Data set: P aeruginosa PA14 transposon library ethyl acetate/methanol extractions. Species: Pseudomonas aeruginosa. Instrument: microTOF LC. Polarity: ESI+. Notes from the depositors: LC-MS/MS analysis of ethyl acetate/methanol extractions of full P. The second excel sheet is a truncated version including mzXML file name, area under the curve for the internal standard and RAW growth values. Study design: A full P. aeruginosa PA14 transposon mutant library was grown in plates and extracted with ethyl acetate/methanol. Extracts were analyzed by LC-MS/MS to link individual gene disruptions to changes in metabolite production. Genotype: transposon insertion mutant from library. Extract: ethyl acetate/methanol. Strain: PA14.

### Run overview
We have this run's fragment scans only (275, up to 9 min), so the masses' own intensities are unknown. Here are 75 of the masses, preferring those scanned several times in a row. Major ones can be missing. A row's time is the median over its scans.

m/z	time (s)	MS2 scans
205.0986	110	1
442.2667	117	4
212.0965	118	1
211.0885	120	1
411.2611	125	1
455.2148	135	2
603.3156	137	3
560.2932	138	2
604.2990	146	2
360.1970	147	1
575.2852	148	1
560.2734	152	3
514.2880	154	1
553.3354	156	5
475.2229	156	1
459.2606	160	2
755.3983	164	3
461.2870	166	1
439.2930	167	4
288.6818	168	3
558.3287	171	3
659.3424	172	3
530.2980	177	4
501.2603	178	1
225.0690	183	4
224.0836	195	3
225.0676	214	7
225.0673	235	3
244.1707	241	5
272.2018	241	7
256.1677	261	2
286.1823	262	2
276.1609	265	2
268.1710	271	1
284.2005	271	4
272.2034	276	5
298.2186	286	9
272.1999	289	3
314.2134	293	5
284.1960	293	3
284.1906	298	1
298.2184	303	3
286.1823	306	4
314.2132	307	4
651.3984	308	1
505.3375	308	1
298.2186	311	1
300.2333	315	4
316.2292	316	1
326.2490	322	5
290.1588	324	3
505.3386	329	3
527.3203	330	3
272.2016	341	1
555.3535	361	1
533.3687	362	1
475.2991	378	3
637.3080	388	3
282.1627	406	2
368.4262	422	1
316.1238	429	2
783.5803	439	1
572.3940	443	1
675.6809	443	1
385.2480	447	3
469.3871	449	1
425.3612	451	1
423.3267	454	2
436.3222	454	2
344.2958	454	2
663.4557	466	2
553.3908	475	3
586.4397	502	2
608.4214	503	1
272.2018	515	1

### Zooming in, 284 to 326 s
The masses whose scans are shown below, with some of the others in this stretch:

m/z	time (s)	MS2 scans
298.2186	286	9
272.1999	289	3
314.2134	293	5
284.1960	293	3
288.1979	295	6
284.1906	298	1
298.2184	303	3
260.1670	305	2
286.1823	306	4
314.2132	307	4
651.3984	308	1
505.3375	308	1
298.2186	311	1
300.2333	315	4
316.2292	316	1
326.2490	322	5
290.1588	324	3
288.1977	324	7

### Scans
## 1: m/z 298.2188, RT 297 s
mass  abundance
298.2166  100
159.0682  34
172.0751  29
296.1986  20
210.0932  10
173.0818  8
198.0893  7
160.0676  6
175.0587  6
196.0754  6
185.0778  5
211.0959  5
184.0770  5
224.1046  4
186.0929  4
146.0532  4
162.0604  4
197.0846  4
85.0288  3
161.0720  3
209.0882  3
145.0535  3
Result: C20H28NO+; most likely C20H27NO as [M+H]+. No structure assigned. A better scan would help confirm this.
Possible structures for C20H27NO [M+H]+ (probability): 2-[(Z)-undec-4-enyl]-1H-quinolin-4-one, CCCCCCC=CCCCc1cc(=O)c2ccccc2[nH]1: 0.26 | something else: 0.74
Fragment ions: 298.2166 = precursor | 198.0893 = C13H12NO+ | 186.0929 = C12H12NO+ | 184.0770 = C12H10NO+ | 172.0751 = C11H10NO+

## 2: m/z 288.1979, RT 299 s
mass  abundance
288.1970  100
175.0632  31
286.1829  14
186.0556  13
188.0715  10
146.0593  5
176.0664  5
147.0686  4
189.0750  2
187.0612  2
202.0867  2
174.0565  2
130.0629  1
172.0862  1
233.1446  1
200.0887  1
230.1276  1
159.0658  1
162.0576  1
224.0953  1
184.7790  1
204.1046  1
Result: Likely calcium adduct ion: CaC17H30N+.

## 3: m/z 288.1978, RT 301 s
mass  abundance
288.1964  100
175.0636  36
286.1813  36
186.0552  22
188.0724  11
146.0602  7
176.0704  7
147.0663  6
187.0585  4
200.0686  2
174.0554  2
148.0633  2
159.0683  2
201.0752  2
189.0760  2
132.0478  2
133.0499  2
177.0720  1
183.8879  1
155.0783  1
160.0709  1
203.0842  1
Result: Likely calcium adduct ion: CaC17H30N+.

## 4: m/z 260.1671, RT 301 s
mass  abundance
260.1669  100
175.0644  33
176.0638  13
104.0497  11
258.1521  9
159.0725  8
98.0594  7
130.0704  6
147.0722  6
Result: Ion formula probably C16H22NO2+.
Possible structures for C16H21NO2 [M+H]+ (probability): 2-heptyl-3-hydroxy-4(1H)-Quinolone, CCCCCCCc1nc2ccccc2c(O)c1O: 0.22 | something else: 0.78
Fragment ions: 260.1669 = precursor | 104.0497 = C7H6N+ | 98.0594 = C5H8NO+

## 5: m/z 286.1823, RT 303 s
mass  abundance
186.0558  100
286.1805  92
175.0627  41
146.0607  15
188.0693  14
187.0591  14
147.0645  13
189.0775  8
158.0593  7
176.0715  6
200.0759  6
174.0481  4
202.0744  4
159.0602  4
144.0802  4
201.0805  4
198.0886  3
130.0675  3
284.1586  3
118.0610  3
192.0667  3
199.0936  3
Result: Likely calcium adduct ion: CaC15H29NNa+.

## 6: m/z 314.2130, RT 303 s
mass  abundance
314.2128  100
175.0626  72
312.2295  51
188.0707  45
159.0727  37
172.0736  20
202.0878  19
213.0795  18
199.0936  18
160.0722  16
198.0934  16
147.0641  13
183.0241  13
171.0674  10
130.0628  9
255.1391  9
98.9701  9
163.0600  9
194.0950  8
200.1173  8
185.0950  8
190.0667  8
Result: C20H28NO2+; most likely C20H27NO2 as [M+H]+. No structure assigned.
Possible structures for C20H27NO2 [M+H]+ (probability): 1-hydroxy-2-[(Z)-undec-4-enyl]quinolin-4-one, CCCCCCC=CCCCc1cc(=O)c2ccccc2n1O: 0.39 | 1-methoxy-3-methyl-2-[(E)-non-2-enyl]quinolin-4-one, CCCCCCC=CCc1c(C)c(=O)c2ccccc2n1OC: 0.07 | 2-((Z)-undec-4'-enyl)-4-hydroxyquinoline N-oxide, CCCCCCC=CCCCc1cc(O)c2ccccc2[n+]1[O-]: 0.04 | something else: 0.50
Fragment ions: 314.2128 = precursor | 255.1391 = C17H19O2+ (C3H9N lost) | 202.0878 = C12H12NO2+ | 198.0934 = C13H12NO+ | 188.0707 = C11H10NO2+ | 185.0950 = C13H13O+ | 172.0736 = C11H10NO+

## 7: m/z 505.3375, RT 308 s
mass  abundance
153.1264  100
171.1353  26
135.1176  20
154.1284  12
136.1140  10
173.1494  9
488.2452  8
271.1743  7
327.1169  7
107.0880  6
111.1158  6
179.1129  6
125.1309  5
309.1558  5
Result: Tentatively Rha-C10-C10, CCCCCCCC(CC(=O)O)OC(=O)CC(CCCCCCC)OC1OC(C)C(O)C(O)C1O or a related isomer (C26H48O9, [M+H]+). A better scan would help confirm this.
Fragment ions: 309.1558 = C13H25O8+ | 153.1264 = C10H17O+ | 135.1176 = C10H15+ | 125.1309 = C9H17+ | 111.1158 = C8H15+

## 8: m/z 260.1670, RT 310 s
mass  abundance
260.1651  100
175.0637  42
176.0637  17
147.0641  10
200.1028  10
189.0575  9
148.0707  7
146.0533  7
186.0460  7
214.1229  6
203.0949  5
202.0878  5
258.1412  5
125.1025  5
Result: C16H22NO2+; most likely C16H21NO2 as [M+H]+. No structure assigned.

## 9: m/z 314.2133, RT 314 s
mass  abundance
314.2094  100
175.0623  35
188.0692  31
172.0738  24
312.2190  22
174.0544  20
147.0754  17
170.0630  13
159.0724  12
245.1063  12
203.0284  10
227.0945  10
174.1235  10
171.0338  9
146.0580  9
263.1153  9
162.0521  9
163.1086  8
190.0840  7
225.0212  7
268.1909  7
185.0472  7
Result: Ion formula probably C20H28NO2+.

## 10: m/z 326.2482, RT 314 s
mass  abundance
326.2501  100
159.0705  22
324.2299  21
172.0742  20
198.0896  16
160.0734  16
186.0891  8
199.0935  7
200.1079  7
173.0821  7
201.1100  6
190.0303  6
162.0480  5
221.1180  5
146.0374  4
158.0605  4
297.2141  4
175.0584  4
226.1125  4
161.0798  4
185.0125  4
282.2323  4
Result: C22H32NO+; most likely C22H31NO as [M+H]+. No structure assigned.

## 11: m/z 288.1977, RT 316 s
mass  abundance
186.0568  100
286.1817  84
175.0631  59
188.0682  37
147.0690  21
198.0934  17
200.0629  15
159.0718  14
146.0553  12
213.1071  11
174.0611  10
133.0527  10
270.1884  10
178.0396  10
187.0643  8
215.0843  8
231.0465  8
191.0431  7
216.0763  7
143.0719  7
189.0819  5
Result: Ion formula probably C18H26NO2+. A better scan would help confirm this.

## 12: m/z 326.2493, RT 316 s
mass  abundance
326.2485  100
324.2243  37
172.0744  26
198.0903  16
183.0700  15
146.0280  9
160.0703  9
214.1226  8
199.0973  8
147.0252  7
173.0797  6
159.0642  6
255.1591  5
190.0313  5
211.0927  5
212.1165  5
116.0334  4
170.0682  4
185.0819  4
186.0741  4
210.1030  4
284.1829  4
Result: Ion formula probably C22H32NO+. A better scan would help confirm this.

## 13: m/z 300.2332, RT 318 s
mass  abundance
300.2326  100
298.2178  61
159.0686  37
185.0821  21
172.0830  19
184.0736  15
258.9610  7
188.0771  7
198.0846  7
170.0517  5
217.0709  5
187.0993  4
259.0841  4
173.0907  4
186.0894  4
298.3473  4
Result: The ion is C20H30NO+. A better scan would help confirm this.

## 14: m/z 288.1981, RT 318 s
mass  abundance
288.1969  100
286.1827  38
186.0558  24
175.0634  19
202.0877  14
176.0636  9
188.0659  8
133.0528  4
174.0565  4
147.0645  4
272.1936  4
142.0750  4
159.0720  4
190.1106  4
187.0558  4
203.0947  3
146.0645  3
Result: Likely calcium adduct ion: CaC17H30N+.

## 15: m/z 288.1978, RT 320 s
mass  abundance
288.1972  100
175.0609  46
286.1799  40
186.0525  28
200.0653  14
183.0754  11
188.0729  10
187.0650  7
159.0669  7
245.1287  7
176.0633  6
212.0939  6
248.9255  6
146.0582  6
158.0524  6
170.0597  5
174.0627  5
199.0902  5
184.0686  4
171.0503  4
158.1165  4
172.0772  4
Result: Ion formula probably C18H26NO2+. A better scan would help confirm this.

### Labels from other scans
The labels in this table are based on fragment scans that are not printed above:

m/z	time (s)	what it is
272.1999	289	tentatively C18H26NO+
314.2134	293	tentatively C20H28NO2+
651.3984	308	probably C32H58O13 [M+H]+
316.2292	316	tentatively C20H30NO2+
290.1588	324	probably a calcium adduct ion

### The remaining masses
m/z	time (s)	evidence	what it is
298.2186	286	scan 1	probably C20H27NO [M+H]+
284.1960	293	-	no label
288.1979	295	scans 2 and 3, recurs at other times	probably a calcium adduct ion (perhaps background, or a peak's tail)
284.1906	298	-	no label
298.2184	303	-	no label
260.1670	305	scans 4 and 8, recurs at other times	probably C16H21NO2 [M+H]+ (perhaps background, or a peak's tail)
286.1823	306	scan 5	probably a calcium adduct ion
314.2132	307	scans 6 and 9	probably C20H27NO2 [M+H]+
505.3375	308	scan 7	tentatively Rha-C10-C10 or an isomer, C26H48O9 [M+H]+
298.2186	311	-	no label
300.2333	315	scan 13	probably C20H30NO+
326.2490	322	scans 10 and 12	probably C22H31NO [M+H]+
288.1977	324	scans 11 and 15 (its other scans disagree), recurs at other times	tentatively C18H26NO2+ (perhaps background, or a peak's tail)